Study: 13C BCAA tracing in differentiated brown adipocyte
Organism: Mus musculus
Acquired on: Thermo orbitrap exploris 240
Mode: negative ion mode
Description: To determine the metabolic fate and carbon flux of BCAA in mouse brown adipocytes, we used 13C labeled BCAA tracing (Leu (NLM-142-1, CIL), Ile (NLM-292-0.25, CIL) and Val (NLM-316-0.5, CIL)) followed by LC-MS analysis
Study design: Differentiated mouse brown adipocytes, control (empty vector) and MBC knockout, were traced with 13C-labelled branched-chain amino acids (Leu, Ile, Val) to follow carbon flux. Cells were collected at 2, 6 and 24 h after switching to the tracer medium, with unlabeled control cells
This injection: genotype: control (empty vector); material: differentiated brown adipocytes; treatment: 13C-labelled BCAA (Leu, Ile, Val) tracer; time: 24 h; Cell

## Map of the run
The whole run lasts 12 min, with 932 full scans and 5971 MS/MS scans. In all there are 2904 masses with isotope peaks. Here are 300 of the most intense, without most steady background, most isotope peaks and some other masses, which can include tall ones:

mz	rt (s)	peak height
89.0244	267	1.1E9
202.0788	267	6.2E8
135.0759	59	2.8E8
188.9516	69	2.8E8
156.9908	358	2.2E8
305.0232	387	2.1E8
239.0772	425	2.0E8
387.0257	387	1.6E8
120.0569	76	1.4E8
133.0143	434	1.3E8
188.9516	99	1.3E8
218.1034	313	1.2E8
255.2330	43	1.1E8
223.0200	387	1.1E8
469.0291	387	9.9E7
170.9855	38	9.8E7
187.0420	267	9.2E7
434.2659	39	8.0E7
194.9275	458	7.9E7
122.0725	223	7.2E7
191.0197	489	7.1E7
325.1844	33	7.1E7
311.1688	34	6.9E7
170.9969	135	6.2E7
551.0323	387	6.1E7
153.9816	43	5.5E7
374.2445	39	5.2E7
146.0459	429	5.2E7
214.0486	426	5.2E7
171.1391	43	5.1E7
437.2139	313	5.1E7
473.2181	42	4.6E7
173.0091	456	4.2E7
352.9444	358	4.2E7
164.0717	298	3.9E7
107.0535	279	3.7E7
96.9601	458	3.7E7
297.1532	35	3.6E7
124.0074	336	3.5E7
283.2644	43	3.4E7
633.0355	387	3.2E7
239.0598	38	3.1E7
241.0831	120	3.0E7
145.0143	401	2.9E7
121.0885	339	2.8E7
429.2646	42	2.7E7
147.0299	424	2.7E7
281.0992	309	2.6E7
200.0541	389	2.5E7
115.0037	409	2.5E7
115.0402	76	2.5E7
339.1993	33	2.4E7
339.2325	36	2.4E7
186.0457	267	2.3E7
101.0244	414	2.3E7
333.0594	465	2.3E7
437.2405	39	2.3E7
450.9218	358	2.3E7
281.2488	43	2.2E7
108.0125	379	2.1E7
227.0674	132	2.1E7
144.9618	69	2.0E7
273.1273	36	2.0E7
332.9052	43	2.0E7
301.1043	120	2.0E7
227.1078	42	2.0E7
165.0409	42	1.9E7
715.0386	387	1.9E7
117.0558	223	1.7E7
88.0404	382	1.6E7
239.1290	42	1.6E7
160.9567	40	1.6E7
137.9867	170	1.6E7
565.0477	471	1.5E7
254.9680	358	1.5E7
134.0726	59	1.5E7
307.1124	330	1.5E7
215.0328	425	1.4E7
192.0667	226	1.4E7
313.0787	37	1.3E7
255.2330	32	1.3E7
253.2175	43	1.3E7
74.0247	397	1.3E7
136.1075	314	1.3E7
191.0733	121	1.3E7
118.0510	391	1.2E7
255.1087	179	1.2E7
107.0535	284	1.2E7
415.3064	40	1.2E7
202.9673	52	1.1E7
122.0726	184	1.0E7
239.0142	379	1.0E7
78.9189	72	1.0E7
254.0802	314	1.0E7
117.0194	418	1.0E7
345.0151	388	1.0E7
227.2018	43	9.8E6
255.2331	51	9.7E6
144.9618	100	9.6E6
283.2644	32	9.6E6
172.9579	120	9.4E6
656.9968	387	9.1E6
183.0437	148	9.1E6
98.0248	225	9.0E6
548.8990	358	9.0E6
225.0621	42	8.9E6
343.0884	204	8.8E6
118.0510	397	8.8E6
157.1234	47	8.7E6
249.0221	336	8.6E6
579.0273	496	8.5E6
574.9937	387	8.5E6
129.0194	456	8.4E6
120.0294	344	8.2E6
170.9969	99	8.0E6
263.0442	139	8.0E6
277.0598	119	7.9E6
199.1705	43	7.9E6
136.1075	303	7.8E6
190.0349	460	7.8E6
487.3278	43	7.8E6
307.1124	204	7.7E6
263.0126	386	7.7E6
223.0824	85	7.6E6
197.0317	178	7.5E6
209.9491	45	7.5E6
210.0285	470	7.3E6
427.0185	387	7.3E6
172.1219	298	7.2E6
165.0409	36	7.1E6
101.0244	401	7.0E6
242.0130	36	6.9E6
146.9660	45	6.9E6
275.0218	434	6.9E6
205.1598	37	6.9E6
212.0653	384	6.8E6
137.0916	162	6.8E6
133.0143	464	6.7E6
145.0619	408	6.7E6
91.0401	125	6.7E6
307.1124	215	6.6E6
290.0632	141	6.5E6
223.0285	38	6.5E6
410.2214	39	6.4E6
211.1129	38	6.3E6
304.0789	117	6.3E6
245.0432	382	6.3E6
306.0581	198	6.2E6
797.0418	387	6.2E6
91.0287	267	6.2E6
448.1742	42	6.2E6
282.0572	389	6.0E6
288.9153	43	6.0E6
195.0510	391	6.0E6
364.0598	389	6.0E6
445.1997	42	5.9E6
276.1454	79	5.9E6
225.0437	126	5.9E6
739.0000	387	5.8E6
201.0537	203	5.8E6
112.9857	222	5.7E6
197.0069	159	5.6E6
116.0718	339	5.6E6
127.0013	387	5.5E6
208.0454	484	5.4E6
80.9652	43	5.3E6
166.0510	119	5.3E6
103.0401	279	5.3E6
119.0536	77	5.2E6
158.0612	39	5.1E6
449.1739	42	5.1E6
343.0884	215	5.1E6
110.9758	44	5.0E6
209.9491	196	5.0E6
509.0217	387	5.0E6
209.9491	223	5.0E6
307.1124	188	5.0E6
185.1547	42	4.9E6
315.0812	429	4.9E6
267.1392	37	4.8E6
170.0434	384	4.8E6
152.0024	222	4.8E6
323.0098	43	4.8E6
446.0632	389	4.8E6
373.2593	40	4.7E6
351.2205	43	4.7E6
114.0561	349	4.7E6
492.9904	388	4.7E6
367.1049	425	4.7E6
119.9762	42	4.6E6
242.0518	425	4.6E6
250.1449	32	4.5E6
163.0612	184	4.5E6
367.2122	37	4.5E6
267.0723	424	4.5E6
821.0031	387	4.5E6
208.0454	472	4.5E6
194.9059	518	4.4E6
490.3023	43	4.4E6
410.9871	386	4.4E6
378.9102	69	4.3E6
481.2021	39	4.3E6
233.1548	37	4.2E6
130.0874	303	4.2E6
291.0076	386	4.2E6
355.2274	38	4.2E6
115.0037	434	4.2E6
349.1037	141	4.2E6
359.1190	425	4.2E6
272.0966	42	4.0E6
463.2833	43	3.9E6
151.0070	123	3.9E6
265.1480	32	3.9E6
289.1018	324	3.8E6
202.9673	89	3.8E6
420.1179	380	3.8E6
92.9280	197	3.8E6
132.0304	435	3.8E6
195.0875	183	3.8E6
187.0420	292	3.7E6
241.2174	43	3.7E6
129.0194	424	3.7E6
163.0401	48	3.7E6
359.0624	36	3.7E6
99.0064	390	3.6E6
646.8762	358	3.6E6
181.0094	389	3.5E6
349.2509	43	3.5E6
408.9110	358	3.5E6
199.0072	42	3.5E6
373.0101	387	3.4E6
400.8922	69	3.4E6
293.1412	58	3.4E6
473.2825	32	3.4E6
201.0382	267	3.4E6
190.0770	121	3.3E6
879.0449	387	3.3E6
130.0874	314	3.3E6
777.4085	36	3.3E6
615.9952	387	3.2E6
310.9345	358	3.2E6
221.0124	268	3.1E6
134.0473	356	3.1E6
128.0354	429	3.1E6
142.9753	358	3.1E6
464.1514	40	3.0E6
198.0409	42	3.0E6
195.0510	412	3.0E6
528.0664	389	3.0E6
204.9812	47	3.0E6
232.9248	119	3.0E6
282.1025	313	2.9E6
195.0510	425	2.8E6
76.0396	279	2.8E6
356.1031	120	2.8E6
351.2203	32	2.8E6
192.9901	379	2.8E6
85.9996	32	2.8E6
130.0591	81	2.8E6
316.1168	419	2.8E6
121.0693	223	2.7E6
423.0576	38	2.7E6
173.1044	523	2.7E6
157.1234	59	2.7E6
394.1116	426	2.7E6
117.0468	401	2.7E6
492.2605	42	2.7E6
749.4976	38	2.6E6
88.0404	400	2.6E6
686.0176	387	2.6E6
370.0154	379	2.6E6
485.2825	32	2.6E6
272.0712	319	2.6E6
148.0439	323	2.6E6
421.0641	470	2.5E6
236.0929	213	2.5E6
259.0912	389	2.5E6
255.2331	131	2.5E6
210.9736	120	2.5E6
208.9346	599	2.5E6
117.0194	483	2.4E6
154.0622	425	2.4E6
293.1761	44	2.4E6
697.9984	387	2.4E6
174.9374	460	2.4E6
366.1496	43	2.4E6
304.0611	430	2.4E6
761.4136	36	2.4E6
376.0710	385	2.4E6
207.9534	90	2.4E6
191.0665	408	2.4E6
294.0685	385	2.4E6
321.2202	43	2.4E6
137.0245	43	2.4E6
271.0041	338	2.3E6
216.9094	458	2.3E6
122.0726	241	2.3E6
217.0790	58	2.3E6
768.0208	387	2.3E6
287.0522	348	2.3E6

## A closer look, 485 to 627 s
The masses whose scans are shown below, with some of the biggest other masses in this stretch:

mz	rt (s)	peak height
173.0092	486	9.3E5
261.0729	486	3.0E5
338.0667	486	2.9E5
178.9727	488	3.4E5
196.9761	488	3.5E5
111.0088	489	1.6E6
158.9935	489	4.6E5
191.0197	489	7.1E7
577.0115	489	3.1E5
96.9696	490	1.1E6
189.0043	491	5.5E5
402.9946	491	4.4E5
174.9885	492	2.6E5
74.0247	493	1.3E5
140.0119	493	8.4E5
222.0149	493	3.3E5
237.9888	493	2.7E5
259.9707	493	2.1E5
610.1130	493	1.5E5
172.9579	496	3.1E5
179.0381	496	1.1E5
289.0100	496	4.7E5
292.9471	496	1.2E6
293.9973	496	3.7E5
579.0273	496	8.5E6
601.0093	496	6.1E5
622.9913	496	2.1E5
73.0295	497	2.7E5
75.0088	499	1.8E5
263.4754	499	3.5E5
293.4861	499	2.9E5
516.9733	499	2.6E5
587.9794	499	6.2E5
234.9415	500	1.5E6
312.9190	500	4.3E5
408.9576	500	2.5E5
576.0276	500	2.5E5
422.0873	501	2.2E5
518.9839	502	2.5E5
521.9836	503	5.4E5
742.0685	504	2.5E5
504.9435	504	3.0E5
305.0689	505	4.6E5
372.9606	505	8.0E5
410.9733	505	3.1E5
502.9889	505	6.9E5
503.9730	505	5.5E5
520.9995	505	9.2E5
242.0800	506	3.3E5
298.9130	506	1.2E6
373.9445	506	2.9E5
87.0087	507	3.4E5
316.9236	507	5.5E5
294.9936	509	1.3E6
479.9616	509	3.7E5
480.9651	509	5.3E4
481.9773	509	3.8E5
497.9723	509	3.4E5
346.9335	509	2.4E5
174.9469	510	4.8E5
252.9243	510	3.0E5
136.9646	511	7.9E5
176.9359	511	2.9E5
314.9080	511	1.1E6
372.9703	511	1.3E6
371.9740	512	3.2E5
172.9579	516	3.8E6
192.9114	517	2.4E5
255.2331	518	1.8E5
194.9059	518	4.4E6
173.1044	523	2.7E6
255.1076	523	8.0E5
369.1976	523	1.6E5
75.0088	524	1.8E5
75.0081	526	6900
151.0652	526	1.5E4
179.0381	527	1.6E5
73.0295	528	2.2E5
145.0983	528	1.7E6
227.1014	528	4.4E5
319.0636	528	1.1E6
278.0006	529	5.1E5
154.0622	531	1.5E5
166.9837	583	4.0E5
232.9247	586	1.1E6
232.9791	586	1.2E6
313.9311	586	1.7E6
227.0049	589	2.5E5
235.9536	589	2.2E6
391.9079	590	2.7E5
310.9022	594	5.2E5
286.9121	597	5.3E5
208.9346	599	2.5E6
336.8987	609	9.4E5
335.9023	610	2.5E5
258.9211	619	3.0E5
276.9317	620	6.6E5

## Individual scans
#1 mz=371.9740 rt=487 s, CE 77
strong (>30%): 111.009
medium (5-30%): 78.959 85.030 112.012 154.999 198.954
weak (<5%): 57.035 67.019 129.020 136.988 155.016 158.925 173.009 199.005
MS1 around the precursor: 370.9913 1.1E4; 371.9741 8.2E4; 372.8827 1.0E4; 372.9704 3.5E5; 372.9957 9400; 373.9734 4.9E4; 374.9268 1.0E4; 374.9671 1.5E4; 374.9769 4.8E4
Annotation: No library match. Formula: undetermined. Fragments with one fitting formula: 111.009 C5H3O3-, 85.030 C4H5O2-.

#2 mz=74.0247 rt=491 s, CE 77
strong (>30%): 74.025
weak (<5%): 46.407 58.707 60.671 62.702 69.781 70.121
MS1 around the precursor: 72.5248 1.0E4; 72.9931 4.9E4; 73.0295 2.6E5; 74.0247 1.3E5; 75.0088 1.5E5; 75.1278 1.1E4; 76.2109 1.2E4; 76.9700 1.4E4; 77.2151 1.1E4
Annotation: Ion formula probably C2H4NO2-. A better scan would help confirm this.

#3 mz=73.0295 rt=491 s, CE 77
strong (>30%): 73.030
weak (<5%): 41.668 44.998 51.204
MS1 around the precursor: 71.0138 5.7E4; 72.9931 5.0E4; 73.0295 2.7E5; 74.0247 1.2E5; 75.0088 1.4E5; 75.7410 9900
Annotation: The ion is C3H5O2-. A better scan would help confirm this. Confidence 0.98.
Peak formulas, by exact mass: 44.998: CHO2-; 73.030: C3H5O2- precursor
Ranked candidates: 11% propionate, CCC(=O)O as [M-H]-; 5% Hydroxyacetone, CC(=O)CO as [M-H]-; 3% Methyl acetate, COC(C)=O as [M-H]-; 3% Glycerol, OCC(O)CO as [M-H-H2O]-; 78% not listed

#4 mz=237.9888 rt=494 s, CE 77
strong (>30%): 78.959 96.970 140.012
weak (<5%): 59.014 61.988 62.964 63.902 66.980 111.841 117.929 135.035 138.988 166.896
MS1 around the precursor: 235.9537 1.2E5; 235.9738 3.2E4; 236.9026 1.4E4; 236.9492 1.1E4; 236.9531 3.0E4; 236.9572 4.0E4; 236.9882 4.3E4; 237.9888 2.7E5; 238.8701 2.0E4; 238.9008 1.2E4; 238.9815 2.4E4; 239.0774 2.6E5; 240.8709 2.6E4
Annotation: Likely inorganic or metal-containing ion. Confidence 0.80.

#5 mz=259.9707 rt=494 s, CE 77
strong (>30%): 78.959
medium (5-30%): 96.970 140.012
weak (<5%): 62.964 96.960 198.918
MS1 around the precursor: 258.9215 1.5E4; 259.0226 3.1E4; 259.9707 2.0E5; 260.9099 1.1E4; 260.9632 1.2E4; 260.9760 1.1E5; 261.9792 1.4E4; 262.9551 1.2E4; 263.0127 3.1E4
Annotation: Likely inorganic or metal-containing ion. Confidence 0.80.

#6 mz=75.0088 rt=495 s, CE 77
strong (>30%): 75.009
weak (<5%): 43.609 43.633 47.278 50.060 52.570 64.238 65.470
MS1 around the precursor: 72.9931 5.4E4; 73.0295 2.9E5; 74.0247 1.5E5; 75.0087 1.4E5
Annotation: The ion is C2H3O3-. A better scan would help confirm this.

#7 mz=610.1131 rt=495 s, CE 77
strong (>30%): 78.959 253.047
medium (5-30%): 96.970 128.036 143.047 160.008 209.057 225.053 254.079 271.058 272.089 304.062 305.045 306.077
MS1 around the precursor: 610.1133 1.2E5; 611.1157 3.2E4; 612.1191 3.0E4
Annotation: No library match. Formula: undetermined. Fragments with one fitting formula: 143.047 C5H7N2O3-, 128.036 C5H6NO3-.

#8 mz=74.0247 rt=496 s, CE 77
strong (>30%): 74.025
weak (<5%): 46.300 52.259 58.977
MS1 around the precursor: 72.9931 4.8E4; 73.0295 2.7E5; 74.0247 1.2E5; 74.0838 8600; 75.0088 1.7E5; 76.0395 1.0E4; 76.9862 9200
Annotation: Ion formula probably C2H4NO2-. A better scan would help confirm this.

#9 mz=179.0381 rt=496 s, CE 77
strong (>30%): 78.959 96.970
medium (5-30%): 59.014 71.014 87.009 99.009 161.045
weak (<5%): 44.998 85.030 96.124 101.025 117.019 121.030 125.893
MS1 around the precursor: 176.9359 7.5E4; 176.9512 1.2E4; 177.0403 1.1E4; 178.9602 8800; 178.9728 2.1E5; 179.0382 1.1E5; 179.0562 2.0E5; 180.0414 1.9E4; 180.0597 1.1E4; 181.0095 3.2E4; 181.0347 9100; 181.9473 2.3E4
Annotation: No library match. Formula: undetermined. Fragments with one fitting formula: 87.009 C3H3O3-, 71.014 C3H3O2-, 59.014 C2H3O2-. The spectrum may be mixed.

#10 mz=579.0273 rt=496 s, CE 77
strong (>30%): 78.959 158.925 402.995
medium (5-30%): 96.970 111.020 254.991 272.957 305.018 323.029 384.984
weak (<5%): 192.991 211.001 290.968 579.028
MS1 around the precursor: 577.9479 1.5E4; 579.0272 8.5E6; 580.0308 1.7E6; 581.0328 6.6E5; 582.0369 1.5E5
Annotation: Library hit: Uridine 5'-diphosphoglucuronic acid; C15H22N2O18P2; [M-H]-; C1(C(=O)O)OC(OP(=O)(O)OP(=O)(O)OCC2OC(n3ccc(=O)[nH]c3=O)C(O)C2O)C(O)C(O)C1O. Regioisomers cannot be ruled out by MS2. Class: Pyrimidine nucleotides.
Peak formulas, by exact mass: 78.959: O3P-; 96.970: H2O4P-; 111.020: C4H3N2O2-; 192.991: C5H6O6P-; 211.001: C5H8O7P-; 254.991: C6H8O9P-; 272.957: C5H7O9P2-; 290.968: C5H9O10P2-; 305.018: C9H10N2O8P-; 323.029: C9H12N2O9P-; 384.984: C9H11N2O11P2-; 402.995: C9H13N2O12P2-; 579.028: C15H21N2O18P2- precursor

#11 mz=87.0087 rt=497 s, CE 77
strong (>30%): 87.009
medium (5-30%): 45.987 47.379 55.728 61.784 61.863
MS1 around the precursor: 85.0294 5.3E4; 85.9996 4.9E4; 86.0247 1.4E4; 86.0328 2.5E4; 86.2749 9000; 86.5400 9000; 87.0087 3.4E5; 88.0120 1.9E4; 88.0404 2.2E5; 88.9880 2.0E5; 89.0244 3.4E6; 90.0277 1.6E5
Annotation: The ion is C3H3O3-. A better scan would help confirm this.

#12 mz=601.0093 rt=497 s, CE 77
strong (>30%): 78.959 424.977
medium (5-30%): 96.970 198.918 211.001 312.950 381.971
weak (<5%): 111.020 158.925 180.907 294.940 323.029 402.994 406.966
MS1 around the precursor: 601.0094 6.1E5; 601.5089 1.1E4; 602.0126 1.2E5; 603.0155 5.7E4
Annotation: Elutes with scan 10, and together they fit one molecule, C15H22N2O18P2, as [M-H]- there and [M+Na-2H]- here. [M+Na-2H]- of C15H22N2O18P2; probably Uridine 5'-diphosphoglucuronic acid, O=C(O)C1OC(OP(=O)(O)OP(=O)(O)OCC2OC(n3ccc(=O)[nH]c3=O)C(O)C2O)C(O)C(O)C1O or a near isomer. Another ion of the same compound would help confirm this. Confidence 0.84.
Peak formulas, by exact mass: 78.959: O3P-; 96.970: H2O4P-; 111.020: C4H3N2O2-; 381.971: C8H11NNaO11P2-

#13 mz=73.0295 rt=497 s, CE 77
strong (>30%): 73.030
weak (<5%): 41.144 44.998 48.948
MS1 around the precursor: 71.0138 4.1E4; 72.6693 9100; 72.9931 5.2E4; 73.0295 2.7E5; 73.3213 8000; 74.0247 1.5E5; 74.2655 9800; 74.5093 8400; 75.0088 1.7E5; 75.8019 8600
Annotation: The ion is C3H5O2-. A better scan would help confirm this. Confidence 0.98.
Peak formulas, by exact mass: 44.998: CHO2-; 73.030: C3H5O2- precursor
Ranked candidates for C3H6O2 [M-H]-: 9% propionate, CCC(=O)O; 5% Hydroxyacetone, CC(=O)CO; 3% Methyl acetate, COC(C)=O; 83% not listed

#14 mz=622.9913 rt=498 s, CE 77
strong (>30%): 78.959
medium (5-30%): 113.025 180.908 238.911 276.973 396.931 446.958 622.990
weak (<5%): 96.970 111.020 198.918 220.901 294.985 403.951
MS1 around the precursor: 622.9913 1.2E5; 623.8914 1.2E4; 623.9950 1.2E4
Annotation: Likely inorganic or metal-containing ion. Confidence 0.65.

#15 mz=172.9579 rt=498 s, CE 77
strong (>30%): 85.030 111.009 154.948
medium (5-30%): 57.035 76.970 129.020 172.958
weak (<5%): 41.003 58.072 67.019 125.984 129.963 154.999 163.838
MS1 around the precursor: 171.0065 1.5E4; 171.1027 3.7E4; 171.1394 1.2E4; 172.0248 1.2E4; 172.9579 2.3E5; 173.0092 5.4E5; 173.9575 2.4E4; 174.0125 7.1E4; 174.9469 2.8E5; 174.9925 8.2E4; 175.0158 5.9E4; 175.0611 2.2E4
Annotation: Likely inorganic or metal-containing ion. A better scan would help confirm this. Confidence 0.78. The spectrum may be mixed.

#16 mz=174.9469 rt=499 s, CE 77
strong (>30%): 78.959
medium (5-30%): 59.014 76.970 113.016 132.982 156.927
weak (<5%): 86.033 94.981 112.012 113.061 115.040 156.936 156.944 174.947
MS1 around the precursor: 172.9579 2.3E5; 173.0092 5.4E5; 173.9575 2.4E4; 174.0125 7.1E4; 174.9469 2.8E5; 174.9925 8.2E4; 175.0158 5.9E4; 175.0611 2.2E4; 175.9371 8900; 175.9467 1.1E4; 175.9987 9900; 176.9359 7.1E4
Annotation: Likely inorganic or metal-containing ion. Confidence 0.80.

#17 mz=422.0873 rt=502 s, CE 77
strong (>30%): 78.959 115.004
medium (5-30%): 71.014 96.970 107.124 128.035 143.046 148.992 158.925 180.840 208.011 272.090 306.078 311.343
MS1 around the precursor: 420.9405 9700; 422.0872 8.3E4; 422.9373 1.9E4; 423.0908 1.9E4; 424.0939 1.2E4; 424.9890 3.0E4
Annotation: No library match. Formula: undetermined. Fragments with one fitting formula: 143.046 C5H7N2O3-, 128.035 C5H6NO3-, 115.004 C4H3O4-, 71.014 C3H3O2-.

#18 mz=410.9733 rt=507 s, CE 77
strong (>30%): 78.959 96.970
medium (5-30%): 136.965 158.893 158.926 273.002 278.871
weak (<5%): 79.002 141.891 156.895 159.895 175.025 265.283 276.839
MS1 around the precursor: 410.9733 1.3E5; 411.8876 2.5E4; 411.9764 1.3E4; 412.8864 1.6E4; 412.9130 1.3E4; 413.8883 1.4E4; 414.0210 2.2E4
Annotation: Likely inorganic or metal-containing ion. Confidence 0.80.

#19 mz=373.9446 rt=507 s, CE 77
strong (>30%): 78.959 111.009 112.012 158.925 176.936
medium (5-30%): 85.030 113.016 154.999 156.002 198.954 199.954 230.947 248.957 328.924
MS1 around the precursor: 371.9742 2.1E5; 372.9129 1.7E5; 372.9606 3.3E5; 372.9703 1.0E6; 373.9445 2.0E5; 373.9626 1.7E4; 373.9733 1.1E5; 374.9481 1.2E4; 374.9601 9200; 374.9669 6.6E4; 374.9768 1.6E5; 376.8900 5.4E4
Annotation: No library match. Formula: undetermined. Precursor loses CH3NO to 328.924. Fragments with one fitting formula: 111.009 C5H3O3-, 85.030 C4H5O2-.

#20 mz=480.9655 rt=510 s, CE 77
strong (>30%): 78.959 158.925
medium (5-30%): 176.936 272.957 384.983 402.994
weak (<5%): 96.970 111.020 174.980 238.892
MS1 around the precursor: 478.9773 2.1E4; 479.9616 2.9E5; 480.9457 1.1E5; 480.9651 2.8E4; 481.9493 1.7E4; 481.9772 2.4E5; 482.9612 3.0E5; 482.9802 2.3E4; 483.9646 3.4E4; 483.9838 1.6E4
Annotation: Likely formula C9H14N3O14P3 ([M-H]-, ion C9H13N3O14P3-). What was isolated is the M+1 isotope of that ion. Confidence 0.90. The spectrum may be mixed.

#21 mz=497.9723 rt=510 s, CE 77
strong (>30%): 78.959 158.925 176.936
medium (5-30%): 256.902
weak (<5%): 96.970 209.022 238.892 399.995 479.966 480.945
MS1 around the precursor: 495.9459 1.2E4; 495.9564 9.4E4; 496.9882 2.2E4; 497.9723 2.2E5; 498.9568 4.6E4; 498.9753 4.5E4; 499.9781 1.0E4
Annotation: Likely formula C9H16N3O15P3 ([M-H]-, ion C9H15N3O15P3-). Much of the strong signal is not assigned to this ion.

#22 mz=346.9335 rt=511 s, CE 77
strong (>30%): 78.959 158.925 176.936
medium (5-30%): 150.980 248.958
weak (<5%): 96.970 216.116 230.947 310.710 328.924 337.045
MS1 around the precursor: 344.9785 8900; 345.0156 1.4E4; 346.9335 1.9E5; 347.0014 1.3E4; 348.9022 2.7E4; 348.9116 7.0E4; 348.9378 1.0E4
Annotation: Likely inorganic or metal-containing ion. Confidence 0.80.

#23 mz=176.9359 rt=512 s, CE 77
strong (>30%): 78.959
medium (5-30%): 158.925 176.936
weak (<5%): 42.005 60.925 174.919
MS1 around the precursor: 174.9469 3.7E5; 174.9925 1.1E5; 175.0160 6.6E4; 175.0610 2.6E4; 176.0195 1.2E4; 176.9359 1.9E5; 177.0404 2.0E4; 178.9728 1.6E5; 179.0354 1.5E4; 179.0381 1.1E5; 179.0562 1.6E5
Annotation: Likely inorganic or metal-containing ion. Confidence 0.65.

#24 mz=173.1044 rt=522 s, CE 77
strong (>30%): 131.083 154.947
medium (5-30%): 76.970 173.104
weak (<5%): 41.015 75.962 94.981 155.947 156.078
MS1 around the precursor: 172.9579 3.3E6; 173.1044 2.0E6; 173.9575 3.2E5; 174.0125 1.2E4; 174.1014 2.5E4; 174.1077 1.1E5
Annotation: [M-H]- of C6H14N4O2, probably Arginine, NC(N)=NCCCC(N)C(=O)O. Much of the strong signal is not assigned to this ion. The spectrum may be mixed.

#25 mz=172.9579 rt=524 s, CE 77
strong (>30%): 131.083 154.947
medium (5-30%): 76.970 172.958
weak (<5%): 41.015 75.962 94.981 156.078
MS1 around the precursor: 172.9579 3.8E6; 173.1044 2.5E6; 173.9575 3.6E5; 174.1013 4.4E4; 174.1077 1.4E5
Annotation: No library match. Formula: undetermined. Precursor loses H2O to 154.947.

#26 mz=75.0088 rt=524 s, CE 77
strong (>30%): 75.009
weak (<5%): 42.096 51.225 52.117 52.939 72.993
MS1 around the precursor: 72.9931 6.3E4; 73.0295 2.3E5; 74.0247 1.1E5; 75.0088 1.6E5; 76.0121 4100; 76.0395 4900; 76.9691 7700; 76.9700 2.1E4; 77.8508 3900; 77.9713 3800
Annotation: The ion is C2H3O3-. A better scan would help confirm this.

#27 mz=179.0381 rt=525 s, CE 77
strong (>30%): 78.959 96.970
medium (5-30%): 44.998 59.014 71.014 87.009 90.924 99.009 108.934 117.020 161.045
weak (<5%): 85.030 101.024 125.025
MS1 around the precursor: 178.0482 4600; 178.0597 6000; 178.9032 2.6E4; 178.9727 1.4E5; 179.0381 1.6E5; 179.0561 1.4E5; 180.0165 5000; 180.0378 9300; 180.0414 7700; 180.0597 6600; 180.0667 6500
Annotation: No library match. Formula: undetermined. Fragments with one fitting formula: 117.020 C4H5O4-, 87.009 C3H3O3-, 71.014 C3H3O2-, 59.014 C2H3O2-. The spectrum may be mixed.

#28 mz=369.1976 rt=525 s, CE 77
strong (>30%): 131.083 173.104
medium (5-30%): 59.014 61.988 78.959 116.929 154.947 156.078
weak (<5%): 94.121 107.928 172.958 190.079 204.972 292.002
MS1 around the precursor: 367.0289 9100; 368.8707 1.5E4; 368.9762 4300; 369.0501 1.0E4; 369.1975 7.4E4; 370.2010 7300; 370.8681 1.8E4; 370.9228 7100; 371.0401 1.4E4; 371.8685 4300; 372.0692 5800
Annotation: Elutes with scan 24, and together they fit one molecule, C6H14N4O2, as [M-H]- there and [2M+Na-2H]- here. That would make the ion C12H26N8NaO4-.
Peak formulas, by exact mass: 59.014: C2H3O2-; 131.083: C5H11N2O2-; 156.078: C6H10N3O2-; 173.104: C6H13N4O2-

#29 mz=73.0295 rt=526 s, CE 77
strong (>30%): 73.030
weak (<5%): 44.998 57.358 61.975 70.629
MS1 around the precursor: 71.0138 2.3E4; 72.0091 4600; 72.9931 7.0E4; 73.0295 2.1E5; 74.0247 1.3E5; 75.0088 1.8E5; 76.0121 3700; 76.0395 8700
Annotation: The ion is C3H5O2-. A better scan would help confirm this.

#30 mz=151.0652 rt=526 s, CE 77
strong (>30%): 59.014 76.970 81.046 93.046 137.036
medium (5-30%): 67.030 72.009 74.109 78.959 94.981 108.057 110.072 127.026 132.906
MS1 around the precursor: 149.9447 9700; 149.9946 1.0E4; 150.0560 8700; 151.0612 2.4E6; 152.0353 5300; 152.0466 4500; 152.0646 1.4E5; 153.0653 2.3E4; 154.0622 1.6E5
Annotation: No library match. Formula: undetermined. Fragments with one fitting formula: 72.009 C2H2NO2-. The spectrum may be mixed.

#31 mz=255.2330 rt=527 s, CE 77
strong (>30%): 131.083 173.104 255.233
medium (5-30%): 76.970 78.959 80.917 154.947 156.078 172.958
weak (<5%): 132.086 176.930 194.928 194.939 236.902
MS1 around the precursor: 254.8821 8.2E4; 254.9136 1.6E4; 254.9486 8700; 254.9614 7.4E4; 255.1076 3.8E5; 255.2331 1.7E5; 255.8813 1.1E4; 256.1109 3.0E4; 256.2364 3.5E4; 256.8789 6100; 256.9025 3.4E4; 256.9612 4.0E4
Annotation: Ion formula probably C16H31O2-. Much of the strong signal is not assigned to this ion. The spectrum may be mixed.

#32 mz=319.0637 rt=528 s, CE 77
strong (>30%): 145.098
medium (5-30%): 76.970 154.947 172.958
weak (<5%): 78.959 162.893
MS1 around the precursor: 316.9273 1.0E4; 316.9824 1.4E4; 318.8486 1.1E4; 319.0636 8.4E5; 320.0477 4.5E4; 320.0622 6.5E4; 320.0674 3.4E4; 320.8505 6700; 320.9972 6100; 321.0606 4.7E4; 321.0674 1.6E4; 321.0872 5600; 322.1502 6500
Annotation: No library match. Formula candidates: C10H16N4O4PS-, score 0.17.

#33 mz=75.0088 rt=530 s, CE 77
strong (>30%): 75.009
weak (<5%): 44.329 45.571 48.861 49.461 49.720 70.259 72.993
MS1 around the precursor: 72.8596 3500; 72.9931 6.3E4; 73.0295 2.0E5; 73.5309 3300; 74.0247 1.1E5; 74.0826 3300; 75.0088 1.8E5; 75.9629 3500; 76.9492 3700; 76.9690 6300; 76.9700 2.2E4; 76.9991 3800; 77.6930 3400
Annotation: The ion is C2H3O3-. A better scan would help confirm this.

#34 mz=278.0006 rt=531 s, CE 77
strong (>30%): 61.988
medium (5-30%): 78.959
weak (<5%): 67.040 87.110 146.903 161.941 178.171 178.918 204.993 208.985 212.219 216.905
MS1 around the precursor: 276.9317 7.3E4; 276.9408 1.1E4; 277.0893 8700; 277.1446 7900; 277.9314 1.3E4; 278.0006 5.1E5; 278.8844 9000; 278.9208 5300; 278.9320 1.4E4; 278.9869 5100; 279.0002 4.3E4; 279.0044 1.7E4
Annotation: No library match. Formula candidates: C7H9N3O5PS-, score 0.38.

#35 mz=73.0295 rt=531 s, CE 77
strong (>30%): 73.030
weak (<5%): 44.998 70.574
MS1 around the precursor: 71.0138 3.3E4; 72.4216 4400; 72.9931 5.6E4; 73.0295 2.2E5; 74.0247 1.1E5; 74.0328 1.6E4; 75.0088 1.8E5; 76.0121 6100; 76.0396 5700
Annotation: The ion is C3H5O2-. A better scan would help confirm this. Confidence 0.97.
Peak formulas, by exact mass: 44.998: CHO2-; 73.030: C3H5O2- precursor
Ranked candidates for C3H6O2 [M-H]-: 7% propionate, CCC(=O)O; 3% Hydroxyacetone, CC(=O)CO; 90% not listed

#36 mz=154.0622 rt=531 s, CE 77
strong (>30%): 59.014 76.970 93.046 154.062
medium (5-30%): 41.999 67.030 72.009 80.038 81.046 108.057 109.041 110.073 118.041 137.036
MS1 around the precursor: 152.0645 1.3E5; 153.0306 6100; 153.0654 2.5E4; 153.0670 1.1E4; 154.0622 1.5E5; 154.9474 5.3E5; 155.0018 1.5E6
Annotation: The ion is C6H8N3O2-. Confidence 1.00.
Peak formulas, by exact mass: 41.999: CNO-; 59.014: C2H3O2-; 67.030: C3H3N2-; 72.009: C2H2NO2-; 80.038: C4H4N2-•; 81.046: C4H5N2-; 93.046: C5H5N2-; 108.057: C5H6N3-; 109.041: C5H5N2O-; 110.073: C5H8N3-; 118.041: C6H4N3-; 137.036: C6H5N2O2-; 154.062: C6H8N3O2- precursor

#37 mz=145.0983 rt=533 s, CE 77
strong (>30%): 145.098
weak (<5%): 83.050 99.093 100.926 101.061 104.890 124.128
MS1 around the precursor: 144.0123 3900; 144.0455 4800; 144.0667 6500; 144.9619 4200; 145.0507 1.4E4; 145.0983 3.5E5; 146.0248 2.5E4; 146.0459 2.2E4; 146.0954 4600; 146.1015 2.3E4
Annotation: The ion is C6H13N2O2-. Confidence 1.00.
Peak formulas, by exact mass: 83.050: C5H7O-; 99.093: C5H11N2-; 101.061: C5H9O2-; 145.098: C6H13N2O2- precursor

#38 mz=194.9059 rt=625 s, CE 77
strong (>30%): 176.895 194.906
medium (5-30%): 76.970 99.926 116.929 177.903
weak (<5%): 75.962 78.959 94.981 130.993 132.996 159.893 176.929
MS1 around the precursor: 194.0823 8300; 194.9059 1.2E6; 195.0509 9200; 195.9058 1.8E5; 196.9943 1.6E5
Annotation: Likely inorganic or metal-containing ion. Confidence 0.80.

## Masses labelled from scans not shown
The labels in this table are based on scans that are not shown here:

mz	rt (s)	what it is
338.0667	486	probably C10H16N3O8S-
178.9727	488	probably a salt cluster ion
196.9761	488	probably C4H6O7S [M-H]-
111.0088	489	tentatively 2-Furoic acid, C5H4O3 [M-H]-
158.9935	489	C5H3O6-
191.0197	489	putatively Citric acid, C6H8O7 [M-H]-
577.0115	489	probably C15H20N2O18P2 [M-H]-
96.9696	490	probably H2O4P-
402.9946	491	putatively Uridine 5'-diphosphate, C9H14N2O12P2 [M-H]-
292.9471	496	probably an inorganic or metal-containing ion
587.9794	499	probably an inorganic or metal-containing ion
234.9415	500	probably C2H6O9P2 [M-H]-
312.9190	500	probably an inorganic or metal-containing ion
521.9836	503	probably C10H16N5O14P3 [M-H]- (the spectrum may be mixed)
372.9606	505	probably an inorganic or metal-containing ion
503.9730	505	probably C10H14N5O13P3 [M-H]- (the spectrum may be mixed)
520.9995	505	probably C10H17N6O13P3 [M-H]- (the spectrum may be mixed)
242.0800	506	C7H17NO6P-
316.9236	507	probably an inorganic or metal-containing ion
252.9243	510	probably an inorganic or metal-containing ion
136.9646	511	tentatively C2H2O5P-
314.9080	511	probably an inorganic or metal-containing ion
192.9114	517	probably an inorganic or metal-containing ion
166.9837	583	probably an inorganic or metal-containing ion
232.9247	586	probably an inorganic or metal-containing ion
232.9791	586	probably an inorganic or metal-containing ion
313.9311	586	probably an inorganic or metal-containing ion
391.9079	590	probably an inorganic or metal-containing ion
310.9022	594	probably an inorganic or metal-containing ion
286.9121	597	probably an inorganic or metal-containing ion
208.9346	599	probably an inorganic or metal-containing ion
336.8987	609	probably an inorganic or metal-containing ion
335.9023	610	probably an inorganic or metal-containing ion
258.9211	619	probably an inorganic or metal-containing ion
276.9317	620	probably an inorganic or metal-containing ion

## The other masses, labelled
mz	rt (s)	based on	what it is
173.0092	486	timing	probably [M-H-H2O]- of the molecule that gives 191.0197 (putatively Citric acid)
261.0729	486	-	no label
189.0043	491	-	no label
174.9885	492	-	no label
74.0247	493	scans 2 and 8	tentatively C2H4NO2-
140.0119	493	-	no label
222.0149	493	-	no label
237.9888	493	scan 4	probably an inorganic or metal-containing ion
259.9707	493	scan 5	probably an inorganic or metal-containing ion
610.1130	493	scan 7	no label
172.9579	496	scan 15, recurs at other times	probably an inorganic or metal-containing ion (perhaps background, or a peak's tail)
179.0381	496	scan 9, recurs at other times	no label (perhaps background, or a peak's tail)
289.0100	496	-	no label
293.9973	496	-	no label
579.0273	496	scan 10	putatively Uridine 5'-diphosphoglucuronic acid or an isomer, C15H22N2O18P2 [M-H]-
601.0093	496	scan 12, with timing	probably [M+Na-2H]- of the molecule that gives 579.0273 (putatively Uridine 5'-diphosphoglucuronic acid or an isomer)
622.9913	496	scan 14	probably an inorganic or metal-containing ion
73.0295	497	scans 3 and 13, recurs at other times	probably C3H5O2- (perhaps background, or a peak's tail)
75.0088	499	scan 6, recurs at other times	probably C2H3O3- (perhaps background, or a peak's tail)
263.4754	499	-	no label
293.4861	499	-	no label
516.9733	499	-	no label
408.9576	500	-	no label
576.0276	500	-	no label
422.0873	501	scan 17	no label
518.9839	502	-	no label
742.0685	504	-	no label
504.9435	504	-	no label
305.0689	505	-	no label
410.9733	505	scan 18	probably an inorganic or metal-containing ion
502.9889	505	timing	probably [M-H-H2O]- of the molecule that gives 520.9995 (C10H17N6O13P3)
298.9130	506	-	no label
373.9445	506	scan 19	no label
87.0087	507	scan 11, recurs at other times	probably C3H3O3- (perhaps background, or a peak's tail)
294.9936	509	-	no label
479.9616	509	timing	probably [M-H-H2O]- of the molecule that gives 497.9723 (C9H16N3O15P3)
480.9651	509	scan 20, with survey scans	probably an isotope peak of 479.9616
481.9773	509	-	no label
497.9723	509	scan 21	probably C9H16N3O15P3 [M-H]- (the spectrum may be mixed)
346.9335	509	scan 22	probably an inorganic or metal-containing ion
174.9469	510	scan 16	probably an inorganic or metal-containing ion
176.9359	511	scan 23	probably an inorganic or metal-containing ion
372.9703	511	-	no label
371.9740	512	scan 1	no label
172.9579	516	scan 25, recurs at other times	no label (perhaps background, or a peak's tail)
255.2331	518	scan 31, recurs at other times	tentatively C16H31O2- (the spectrum may be mixed) (perhaps background, or a peak's tail)
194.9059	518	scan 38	probably an inorganic or metal-containing ion
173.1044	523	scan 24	likely Arginine, C6H14N4O2 [M-H]- (the spectrum may be mixed)
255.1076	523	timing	probably [M-H+CH3COONa]- of the molecule that gives 173.1044 (likely Arginine)
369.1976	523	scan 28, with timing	probably [2M+Na-2H]- of the molecule that gives 173.1044 (likely Arginine)
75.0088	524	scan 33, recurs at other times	probably C2H3O3- (perhaps background, or a peak's tail)
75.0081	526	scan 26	probably C2H3O3-
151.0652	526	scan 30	no label
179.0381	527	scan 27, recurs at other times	no label (perhaps background, or a peak's tail)
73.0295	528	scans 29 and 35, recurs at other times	probably C3H5O2- (perhaps background, or a peak's tail)
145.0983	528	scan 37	C6H13N2O2-
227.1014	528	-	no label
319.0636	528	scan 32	no label
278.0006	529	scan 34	no label
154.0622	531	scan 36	C6H8N3O2-
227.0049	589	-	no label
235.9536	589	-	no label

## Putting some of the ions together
- At 489 s, 2 masses probably come from one molecule, putatively Citric acid (C6H8O7): 191.0197 [M-H]- and 173.0092 [M-H-H2O]-.
- At 496 s, 2 masses probably come from one molecule, putatively Uridine 5'-diphosphoglucuronic acid or an isomer (C15H22N2O18P2): 579.0273 [M-H]- and 601.0093 [M+Na-2H]-.
- At 505 s, 2 masses probably come from one molecule, C10H17N6O13P3: 520.9995 [M-H]- and 502.9889 [M-H-H2O]-.
- At 509 s, 2 masses probably come from one molecule, C9H16N3O15P3: 497.9723 [M-H]- and 479.9616 [M-H-H2O]-.
- At 523 s, 3 masses probably come from one molecule, likely Arginine (C6H14N4O2): 173.1044 [M-H]-, 255.1076 [M-H+CH3COONa]- and 369.1976 [2M+Na-2H]-.